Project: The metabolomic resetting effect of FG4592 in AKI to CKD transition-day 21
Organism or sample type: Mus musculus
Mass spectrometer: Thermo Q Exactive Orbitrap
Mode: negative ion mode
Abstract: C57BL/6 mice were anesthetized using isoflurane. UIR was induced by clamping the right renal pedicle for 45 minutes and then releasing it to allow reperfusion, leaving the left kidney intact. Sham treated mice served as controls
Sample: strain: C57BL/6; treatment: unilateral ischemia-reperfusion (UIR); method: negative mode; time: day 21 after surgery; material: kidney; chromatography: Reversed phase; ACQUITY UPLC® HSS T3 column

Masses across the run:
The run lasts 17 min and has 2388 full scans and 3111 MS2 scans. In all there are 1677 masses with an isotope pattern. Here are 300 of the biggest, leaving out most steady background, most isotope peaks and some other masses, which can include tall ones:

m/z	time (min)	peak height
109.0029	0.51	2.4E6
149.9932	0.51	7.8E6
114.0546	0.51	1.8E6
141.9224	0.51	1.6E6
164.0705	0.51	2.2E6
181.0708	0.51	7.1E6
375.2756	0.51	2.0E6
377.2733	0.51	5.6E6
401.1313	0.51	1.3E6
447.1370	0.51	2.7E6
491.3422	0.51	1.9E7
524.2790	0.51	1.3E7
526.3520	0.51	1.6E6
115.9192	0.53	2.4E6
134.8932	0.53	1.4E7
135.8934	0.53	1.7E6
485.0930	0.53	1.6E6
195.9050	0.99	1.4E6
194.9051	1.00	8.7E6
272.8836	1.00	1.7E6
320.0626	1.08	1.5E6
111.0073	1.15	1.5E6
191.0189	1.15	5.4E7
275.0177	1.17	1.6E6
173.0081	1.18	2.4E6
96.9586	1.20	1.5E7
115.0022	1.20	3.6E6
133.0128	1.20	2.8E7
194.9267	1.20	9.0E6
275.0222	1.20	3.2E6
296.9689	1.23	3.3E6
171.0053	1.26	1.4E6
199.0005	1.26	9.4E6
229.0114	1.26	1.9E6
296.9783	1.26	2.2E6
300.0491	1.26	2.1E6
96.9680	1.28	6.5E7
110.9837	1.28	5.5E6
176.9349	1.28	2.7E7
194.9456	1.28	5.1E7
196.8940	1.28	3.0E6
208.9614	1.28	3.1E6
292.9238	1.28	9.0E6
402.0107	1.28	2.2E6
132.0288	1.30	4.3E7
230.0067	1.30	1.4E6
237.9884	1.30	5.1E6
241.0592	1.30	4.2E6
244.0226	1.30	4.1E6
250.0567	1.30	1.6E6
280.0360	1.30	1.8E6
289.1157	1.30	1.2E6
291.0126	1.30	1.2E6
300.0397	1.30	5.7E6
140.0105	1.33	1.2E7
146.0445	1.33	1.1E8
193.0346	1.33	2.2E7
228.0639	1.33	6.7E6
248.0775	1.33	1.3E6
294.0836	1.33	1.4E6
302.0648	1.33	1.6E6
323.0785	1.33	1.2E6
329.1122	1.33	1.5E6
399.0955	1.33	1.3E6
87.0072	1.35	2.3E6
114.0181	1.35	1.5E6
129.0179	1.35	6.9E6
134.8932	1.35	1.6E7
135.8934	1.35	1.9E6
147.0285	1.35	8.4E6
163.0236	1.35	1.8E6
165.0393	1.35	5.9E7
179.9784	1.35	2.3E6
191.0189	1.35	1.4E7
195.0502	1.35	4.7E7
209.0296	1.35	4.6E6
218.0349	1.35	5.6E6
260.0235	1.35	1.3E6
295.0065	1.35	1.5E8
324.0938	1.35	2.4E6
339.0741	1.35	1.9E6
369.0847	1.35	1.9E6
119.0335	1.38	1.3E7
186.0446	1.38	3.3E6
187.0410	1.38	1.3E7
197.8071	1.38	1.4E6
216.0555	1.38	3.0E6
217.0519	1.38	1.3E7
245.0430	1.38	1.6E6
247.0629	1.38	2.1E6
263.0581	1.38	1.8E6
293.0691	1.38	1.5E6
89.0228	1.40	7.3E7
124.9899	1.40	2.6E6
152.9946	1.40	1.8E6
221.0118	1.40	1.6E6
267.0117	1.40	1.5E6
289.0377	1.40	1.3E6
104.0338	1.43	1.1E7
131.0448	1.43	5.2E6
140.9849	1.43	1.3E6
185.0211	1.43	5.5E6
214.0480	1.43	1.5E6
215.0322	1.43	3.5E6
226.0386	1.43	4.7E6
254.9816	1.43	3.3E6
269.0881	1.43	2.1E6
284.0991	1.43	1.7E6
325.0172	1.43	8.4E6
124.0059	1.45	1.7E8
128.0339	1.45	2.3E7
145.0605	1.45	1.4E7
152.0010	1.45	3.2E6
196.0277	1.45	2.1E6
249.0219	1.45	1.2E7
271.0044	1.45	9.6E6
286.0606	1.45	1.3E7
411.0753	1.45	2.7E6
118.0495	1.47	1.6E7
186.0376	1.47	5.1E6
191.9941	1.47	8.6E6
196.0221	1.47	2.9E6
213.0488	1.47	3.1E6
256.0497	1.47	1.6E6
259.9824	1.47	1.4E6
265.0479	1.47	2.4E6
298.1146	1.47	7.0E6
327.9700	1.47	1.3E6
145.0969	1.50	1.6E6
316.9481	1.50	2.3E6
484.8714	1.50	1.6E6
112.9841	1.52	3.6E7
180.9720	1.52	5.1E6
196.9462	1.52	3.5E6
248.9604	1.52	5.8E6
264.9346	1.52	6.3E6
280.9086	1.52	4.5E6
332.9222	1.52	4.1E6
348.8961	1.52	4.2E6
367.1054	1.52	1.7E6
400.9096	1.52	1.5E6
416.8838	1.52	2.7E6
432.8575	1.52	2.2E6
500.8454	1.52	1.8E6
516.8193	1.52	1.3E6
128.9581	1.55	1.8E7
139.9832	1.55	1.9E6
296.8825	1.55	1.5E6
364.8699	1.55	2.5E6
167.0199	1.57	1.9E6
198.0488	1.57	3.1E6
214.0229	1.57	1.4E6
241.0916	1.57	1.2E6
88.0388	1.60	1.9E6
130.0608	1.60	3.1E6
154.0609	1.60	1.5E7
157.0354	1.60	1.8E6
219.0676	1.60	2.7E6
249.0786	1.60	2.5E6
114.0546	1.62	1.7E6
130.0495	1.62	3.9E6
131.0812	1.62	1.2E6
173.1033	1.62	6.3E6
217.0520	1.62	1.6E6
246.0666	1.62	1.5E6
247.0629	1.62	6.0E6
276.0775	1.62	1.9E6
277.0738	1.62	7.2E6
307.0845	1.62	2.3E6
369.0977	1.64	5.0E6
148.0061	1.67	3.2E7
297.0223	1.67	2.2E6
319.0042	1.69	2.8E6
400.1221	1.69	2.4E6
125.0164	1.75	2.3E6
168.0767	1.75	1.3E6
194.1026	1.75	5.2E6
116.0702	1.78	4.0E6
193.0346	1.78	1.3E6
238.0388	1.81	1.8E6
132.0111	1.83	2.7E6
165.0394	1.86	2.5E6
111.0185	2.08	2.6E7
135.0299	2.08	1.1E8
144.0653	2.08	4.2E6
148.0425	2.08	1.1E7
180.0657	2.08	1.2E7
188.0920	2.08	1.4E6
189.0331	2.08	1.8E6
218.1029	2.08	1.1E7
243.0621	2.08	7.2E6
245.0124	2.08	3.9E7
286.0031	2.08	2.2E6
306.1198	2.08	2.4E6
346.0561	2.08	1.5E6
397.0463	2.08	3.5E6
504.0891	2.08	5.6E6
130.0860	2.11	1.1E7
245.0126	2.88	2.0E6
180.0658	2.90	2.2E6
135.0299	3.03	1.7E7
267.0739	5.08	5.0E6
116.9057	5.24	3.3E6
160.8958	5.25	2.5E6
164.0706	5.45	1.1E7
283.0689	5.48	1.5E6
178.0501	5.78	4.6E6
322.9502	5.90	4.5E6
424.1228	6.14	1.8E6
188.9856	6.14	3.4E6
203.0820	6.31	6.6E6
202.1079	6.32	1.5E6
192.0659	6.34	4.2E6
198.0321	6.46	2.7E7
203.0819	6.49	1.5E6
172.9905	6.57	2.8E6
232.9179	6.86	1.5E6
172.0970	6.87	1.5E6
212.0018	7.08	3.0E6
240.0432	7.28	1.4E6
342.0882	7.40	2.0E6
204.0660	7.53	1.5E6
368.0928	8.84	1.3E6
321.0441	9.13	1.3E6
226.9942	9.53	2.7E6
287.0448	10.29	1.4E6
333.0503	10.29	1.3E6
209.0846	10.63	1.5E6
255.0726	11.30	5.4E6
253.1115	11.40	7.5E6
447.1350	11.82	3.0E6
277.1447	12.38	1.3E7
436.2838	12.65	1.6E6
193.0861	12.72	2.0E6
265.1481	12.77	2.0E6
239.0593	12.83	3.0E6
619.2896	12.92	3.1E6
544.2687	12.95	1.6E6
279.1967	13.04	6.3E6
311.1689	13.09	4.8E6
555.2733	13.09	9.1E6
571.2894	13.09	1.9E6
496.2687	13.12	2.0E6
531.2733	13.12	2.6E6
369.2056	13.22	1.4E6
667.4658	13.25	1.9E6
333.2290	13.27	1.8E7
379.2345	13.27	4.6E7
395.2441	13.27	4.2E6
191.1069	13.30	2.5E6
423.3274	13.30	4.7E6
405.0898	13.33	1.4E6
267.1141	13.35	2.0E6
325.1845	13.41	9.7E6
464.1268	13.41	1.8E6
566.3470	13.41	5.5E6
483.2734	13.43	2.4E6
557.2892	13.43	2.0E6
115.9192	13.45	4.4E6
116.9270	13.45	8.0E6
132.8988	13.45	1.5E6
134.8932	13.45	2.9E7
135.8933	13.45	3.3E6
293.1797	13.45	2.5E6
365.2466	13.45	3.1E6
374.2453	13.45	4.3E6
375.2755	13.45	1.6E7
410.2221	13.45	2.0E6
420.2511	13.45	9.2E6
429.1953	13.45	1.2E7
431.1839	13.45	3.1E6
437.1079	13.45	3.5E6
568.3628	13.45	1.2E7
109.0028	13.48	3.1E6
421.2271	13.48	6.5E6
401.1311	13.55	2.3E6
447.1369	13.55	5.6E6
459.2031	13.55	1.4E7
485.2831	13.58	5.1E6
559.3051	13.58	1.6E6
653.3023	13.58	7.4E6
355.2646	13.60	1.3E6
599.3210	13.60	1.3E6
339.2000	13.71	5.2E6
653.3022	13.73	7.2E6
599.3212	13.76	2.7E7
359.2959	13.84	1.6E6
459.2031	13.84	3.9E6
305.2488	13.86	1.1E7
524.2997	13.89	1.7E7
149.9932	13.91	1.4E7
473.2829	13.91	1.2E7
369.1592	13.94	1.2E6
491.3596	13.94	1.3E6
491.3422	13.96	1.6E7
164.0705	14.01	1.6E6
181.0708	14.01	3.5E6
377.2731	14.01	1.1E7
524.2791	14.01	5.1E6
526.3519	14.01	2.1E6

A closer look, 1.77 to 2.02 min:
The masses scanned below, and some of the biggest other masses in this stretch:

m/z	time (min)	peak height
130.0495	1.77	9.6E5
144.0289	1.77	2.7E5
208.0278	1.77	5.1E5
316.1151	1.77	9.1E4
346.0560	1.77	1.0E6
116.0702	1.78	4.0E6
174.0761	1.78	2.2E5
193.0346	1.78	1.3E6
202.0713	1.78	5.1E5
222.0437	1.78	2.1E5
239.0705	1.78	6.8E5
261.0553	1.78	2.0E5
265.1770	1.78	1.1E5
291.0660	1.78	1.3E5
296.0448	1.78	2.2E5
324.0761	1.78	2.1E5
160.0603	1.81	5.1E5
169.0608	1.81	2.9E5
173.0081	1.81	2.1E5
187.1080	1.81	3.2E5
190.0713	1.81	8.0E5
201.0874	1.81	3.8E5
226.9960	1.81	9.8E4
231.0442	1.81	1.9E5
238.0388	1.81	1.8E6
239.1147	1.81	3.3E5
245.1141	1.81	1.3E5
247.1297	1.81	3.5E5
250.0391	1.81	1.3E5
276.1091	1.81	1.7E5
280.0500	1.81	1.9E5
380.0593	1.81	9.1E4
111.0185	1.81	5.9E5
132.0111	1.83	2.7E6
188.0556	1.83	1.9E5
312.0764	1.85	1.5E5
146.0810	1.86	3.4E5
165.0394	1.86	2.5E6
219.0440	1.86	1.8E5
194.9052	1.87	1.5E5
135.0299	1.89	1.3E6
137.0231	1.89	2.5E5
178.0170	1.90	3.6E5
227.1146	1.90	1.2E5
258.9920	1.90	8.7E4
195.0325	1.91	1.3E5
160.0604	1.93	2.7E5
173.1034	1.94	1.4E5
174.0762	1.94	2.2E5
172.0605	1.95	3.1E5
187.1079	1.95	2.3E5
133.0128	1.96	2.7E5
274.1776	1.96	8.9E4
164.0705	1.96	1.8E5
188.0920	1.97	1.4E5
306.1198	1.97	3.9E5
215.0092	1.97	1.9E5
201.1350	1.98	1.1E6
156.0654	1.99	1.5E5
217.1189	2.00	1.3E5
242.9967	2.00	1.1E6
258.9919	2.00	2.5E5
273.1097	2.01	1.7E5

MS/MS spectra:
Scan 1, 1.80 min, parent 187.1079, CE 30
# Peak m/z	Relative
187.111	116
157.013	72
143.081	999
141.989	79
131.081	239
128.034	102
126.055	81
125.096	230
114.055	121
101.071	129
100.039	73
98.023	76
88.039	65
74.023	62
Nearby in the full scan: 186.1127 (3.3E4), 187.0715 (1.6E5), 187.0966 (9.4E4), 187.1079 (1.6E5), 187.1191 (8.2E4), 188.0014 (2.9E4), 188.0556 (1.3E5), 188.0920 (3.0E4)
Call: Assigned ions: 143.081 C6H11N2O2-, 131.081 C5H11N2O2-. Ion C8H15N2O3-, likely [M-H]- of C8H16N2O3; structure open. The spectrum may be mixed.

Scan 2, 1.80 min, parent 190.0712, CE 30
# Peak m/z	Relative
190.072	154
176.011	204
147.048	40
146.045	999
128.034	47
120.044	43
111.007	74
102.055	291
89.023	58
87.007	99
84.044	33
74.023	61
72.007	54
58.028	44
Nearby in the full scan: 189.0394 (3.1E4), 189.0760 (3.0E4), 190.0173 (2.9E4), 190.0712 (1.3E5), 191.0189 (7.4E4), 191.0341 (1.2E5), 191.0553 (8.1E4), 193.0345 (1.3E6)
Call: The ion is C7H12NO5-.

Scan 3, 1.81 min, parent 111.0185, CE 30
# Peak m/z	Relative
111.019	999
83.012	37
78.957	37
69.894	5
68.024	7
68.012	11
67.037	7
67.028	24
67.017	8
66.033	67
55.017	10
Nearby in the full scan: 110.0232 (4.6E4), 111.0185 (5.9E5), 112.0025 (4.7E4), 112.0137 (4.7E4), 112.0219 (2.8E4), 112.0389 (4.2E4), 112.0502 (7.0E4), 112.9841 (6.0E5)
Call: Losses from the precursor: HNCO to 68.012, CO2 to 67.028. Ion C4H3N2O2-, likely [M-H]- of C4H4N2O2; structure open.

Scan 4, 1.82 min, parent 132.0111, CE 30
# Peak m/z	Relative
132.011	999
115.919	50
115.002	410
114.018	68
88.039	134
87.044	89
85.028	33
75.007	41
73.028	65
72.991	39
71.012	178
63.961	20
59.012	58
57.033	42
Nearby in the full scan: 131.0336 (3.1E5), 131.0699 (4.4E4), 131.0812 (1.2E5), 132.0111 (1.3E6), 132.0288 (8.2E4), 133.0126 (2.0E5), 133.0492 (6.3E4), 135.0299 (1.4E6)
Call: Small ions: 73.028 C3H5O2-, 71.012 C3H3O2-, 59.012 C2H3O2-, 57.033 C3H5O-. Formula: undetermined. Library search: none.

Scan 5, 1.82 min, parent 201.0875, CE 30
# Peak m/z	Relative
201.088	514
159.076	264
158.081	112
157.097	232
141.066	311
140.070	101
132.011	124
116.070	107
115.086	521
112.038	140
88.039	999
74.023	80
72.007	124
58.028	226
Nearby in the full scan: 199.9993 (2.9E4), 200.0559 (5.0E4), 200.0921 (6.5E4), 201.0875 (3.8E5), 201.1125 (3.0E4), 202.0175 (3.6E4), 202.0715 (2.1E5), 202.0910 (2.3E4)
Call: Assigned product ions: 141.066 C6H9N2O2-, 115.086 C5H11N2O-, 88.039 C3H6NO2-. The ion is C8H13N2O4-. Likely class: Carboxylic acids and derivatives.

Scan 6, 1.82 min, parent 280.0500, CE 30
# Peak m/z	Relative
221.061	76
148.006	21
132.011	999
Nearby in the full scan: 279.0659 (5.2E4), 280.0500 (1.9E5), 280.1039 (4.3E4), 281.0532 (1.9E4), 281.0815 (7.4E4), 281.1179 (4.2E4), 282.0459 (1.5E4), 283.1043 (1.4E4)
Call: Formula: undetermined. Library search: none.

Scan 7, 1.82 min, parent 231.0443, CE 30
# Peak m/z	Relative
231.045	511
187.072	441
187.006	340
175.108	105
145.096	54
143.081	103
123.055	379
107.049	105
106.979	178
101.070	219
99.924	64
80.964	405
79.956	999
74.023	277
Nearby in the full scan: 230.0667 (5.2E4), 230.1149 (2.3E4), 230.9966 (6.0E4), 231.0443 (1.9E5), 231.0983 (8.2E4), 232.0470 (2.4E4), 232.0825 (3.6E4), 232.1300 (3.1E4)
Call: Small ions: 101.070 C4H9N2O-, 74.023 C2H4NO2-. Formula candidates: C8H11N2O4S-, score 0.42. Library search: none.

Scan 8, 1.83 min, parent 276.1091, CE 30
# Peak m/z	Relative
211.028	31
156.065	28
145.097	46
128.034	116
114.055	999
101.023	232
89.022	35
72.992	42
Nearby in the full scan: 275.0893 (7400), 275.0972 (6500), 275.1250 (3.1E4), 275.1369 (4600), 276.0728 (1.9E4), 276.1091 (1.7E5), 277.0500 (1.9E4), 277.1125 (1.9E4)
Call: Small ions: 128.034 C5H6NO3-, 114.055 C5H8NO2-. Formula candidates: C11H18NO7-, score 0.24. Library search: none.

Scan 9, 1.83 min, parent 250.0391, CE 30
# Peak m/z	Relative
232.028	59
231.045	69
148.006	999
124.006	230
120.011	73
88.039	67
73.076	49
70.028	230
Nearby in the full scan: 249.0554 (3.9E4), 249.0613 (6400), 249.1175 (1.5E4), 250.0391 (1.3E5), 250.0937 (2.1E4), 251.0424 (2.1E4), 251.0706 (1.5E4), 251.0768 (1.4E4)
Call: Small ions: 88.039 C3H6NO2-, 70.028 C3H4NO-. Formula candidates: C8H12NO6S-, score 0.16. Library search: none.

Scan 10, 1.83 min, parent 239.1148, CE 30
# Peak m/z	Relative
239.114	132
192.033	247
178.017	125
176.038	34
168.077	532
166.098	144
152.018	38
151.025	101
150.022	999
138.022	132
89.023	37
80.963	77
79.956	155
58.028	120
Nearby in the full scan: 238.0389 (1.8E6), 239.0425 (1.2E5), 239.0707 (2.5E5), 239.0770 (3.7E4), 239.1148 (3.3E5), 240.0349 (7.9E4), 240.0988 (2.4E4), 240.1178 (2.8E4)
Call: Tentative composition C10H15N4O3-. The spectrum may be mixed.

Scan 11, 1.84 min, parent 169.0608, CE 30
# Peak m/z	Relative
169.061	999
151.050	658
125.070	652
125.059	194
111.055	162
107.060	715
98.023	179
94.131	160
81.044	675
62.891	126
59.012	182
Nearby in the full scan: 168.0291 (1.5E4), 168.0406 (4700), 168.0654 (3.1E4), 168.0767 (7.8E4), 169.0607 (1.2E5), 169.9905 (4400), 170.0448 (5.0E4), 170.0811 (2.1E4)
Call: Fragment formulas: 151.050 C7H7N2O2-, 125.070 C6H9N2O-, 107.060 C6H7N2-, 81.044 C4H5N2-. Tentative composition C7H9N2O3-.

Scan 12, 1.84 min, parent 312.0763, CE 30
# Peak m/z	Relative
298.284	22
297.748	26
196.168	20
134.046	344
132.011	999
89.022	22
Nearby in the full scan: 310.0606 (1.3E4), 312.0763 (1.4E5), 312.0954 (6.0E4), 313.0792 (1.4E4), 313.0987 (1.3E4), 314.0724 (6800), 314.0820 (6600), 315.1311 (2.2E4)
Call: Formula candidates: C10H20NO6P2-, score 0.36. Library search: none.

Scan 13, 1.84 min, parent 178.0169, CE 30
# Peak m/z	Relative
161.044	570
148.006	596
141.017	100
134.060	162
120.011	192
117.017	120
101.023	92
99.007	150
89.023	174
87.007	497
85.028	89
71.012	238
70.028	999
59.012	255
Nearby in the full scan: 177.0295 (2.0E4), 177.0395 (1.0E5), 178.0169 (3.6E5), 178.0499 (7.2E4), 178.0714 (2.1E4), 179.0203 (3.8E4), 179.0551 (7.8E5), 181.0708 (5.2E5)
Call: Losses from the precursor: CH2O to 148.006. The ion is C5H8NO4S-. This scan alone may not settle the call.

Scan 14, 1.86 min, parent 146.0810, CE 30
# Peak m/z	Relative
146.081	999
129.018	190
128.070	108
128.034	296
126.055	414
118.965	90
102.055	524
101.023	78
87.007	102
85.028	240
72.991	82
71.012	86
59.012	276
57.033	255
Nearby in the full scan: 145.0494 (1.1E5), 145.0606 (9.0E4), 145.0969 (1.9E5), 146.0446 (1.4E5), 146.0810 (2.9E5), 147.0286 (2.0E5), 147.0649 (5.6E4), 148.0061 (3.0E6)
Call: Losses from the precursor: H2O to 128.070, C2H7N to 101.023, C3H9N to 87.007. Peaks explained: 128.070 C6H10NO2-, 102.055 C4H8NO2-, 87.007 C3H3O3-, 85.028 C4H5O2-, 59.012 C2H3O2-, 57.033 C3H5O-. Ion C6H12NO3-, likely [M-H]- of C6H13NO3; structure open.

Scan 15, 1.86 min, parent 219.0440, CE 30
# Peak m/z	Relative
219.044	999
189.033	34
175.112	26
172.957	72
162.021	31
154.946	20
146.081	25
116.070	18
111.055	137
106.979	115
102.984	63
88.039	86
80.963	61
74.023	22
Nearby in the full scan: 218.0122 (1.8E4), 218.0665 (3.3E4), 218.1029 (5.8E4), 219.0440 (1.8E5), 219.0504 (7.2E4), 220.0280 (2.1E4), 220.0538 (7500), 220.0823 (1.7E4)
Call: Losses from the precursor: CH2O to 189.033. Formula candidates: C7H11N2O4S-, score 0.87. Top candidate: [M-H]- of C7H12N2O4S. Assuming C7H11N2O4S-: fragments: 111.055 C5H7N2O-, 106.979 C2H3O3S-, 88.039 C3H6NO2-. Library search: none.

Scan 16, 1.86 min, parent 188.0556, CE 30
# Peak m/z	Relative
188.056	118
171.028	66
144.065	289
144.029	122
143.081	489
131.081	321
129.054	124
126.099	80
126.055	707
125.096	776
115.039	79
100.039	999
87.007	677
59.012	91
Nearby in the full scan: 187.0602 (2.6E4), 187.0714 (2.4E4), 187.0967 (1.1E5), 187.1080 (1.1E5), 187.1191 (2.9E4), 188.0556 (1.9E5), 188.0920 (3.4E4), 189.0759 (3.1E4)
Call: Assigned product ions: 126.055 C6H8NO2-, 100.039 C4H6NO2-, 87.007 C3H3O3-. The ion is C7H10NO5-.

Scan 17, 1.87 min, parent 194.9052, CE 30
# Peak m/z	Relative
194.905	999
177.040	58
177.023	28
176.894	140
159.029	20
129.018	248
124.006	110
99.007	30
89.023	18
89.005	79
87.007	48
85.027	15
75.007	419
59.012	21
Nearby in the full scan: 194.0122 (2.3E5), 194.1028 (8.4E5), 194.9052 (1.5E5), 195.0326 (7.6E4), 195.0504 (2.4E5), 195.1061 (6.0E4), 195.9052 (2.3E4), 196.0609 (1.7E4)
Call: Losses from the precursor: H2O to 176.894. Formula: undetermined. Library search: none. The spectrum may be mixed.

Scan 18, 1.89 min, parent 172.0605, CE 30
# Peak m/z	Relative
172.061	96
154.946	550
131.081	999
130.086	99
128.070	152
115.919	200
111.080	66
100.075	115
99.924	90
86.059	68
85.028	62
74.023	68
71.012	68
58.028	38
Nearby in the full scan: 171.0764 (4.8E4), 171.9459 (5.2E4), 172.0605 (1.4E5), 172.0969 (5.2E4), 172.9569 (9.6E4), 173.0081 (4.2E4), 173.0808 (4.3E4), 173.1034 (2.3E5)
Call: Losses from the precursor: CO2 to 128.070. The ion is C7H10NO4-. Another ion of the same compound would help confirm this. Much of the strong signal is not assigned to this ion.

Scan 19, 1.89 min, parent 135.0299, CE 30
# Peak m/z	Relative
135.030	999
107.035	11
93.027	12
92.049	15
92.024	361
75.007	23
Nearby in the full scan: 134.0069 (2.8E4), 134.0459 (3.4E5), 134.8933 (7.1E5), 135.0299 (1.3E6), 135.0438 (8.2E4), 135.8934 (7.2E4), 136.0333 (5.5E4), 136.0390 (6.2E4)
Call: Losses from the precursor: HNCO to 92.024. Formula candidates: C5H3N4O-, score 0.63. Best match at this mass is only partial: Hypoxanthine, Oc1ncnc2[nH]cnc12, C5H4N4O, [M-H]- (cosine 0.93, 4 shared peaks).

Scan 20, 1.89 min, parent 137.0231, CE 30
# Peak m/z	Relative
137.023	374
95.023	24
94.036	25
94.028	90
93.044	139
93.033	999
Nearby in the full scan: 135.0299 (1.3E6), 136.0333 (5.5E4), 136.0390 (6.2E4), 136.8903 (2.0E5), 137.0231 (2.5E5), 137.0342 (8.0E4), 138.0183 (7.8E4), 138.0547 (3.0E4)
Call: Ion C7H5O3-, likely [M-H]- of C7H6O3; structure open.
Structure candidates for C7H6O3 [M-H]-, most likely first: 4-Hydroxybenzoic acid, O=C(O)c1ccc(O)cc1, p=24% | Salicylic acid, O=C(O)c1ccccc1O, p=15% | 3-oxocyclohexa-1,4-diene-1-carboxylic acid, O=C1C=CCC(C(=O)O)=C1, p=3% | not listed, p=58%

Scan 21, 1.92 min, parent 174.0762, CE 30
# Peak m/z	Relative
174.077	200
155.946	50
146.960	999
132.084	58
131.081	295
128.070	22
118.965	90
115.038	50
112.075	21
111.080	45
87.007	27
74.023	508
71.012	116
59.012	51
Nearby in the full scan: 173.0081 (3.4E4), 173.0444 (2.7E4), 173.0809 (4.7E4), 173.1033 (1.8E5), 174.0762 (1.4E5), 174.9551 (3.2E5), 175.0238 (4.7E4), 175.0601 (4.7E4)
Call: The ion is C7H12NO4-. Much of the strong signal is not assigned to this ion.

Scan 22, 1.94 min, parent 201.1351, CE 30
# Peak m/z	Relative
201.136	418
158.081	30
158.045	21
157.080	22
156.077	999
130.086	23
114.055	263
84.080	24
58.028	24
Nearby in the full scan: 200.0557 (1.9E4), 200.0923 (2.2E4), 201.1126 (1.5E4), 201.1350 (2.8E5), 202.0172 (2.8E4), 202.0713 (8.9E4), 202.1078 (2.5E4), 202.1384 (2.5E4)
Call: Ion C8H17N4O2-, likely [M-H]- of C8H18N4O2; structure open. Likely class: Carboxylic acids and derivatives.
Structure candidates for C8H18N4O2 [M-H]-, most likely first: N,N-dimethylarginine, [H]N=C(NCCCC(N)C(=O)O)N(C)C, p=14% | not listed, p=86%

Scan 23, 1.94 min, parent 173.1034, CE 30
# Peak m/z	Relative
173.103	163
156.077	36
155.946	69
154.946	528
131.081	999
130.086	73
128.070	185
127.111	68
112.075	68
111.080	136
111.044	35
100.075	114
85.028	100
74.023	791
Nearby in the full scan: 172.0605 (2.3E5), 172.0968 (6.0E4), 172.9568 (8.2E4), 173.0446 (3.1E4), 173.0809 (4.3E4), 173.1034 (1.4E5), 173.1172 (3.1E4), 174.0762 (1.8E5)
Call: Assigned product ions: 131.081 C5H11N2O2-, 74.023 C2H4NO2-. Ion C6H13N4O2-, likely [M-H]- of C6H14N4O2; structure open. Likely class: Carboxylic acids and derivatives.
Structure candidates for C6H14N4O2 [M-H]-, most likely first: Arginine, NC(N)=NCCCC(N)C(=O)O, p=38% | 2-[3-(diaminomethylideneamino)propylamino]acetic acid, NC(N)=NCCCNCC(=O)O, p=18% | 2-amino-4-[carbamimidoyl(methyl)amino]butanoic acid, CN(CCC(N)C(=O)O)C(=N)N, p=5% | 2-[1-(diaminomethylideneamino)propylamino]acetic acid, CCC(N=C(N)N)NCC(=O)O, p=3% | not listed, p=36%

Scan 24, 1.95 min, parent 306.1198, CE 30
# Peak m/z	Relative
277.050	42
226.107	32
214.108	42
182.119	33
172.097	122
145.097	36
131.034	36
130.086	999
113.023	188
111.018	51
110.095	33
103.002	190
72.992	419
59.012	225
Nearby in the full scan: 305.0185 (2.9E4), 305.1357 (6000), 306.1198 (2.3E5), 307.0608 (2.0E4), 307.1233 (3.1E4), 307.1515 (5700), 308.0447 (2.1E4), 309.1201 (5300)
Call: Small ions: 111.018 C4H3N2O2-, 103.002 C3H3O4-, 72.992 C2HO3-, 59.012 C2H3O2-. Formula candidates: C13H16N5O4-, score 0.73; C12H20NO8-, score 0.19. Top candidate: [M-H]- of C13H17N5O4. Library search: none.

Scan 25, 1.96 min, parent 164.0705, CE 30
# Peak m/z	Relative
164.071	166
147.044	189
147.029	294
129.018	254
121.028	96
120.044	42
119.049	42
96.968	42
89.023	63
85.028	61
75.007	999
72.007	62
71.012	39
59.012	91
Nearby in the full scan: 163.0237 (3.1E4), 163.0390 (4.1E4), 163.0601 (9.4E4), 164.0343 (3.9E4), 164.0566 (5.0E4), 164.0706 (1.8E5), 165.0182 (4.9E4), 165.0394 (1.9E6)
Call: Losses from the precursor: NH3 to 147.044. The ion is C9H10NO2-. Much of the strong signal is not assigned to this ion.

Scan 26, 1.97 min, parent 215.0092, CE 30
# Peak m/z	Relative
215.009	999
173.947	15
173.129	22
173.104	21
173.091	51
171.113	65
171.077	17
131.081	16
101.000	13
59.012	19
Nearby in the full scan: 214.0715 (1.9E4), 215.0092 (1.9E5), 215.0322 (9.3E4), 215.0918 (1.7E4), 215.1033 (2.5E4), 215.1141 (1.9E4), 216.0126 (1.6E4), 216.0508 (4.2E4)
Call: Small ions: 59.012 C2H3O2-. Formula: undetermined. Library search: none.

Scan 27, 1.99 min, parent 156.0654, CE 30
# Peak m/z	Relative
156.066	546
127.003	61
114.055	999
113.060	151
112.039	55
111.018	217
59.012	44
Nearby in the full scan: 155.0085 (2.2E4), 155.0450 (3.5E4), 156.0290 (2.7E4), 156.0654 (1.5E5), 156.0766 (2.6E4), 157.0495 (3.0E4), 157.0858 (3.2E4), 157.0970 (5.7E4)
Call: Losses from the precursor: C2H2O to 114.055, HNCO to 113.060. Peaks explained: 114.055 C5H8NO2-, 113.060 C6H9O2-, 112.039 C5H6NO2-. Tentative composition C7H10NO3-.

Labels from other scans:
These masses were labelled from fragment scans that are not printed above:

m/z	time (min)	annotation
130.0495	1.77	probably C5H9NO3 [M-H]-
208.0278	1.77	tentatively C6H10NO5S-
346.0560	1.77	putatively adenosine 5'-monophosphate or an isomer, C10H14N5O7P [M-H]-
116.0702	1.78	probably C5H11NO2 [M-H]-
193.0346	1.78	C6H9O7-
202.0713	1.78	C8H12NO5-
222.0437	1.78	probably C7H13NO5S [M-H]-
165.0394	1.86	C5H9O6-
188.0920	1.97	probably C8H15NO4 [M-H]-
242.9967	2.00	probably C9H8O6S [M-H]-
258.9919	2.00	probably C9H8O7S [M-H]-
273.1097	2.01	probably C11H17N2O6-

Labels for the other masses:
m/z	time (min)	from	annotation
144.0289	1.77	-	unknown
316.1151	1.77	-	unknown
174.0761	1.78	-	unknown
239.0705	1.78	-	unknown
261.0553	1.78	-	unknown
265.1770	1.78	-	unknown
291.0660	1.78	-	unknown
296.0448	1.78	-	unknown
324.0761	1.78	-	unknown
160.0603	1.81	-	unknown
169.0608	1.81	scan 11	tentatively C7H9N2O3-
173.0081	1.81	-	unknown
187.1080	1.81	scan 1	probably C8H16N2O3 [M-H]- (the spectrum may be mixed)
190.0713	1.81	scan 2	C7H12NO5-
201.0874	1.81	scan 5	C8H13N2O4-
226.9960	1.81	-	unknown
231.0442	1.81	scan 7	unknown
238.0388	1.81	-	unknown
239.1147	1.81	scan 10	tentatively C10H15N4O3- (the spectrum may be mixed)
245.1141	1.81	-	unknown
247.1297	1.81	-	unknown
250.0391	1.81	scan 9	unknown
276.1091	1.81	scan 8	unknown
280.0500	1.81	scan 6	unknown
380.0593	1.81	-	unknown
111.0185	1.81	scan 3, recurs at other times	probably C4H4N2O2 [M-H]- (perhaps background, or a peak's tail)
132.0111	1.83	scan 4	unknown
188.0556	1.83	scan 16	C7H10NO5-
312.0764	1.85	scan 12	unknown
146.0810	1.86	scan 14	probably C6H13NO3 [M-H]-
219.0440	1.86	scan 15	unknown
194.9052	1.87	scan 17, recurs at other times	unknown (perhaps background, or a peak's tail)
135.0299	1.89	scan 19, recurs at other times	unknown (perhaps background, or a peak's tail)
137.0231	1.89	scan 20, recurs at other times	probably C7H6O3 [M-H]- (perhaps background, or a peak's tail)
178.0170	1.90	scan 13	probably C5H8NO4S-
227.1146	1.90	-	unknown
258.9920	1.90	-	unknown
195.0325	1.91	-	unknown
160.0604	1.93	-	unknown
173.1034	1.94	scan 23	probably C6H14N4O2 [M-H]-
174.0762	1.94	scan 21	probably C7H12NO4- (the spectrum may be mixed)
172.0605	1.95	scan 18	probably C7H10NO4- (the spectrum may be mixed)
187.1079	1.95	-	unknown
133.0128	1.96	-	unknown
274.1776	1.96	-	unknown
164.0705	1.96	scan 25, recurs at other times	probably C9H10NO2- (the spectrum may be mixed) (perhaps background, or a peak's tail)
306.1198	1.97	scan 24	unknown
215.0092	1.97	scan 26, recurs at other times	unknown (perhaps background, or a peak's tail)
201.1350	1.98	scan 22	probably C8H18N4O2 [M-H]-
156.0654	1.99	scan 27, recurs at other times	tentatively C7H10NO3- (perhaps background, or a peak's tail)
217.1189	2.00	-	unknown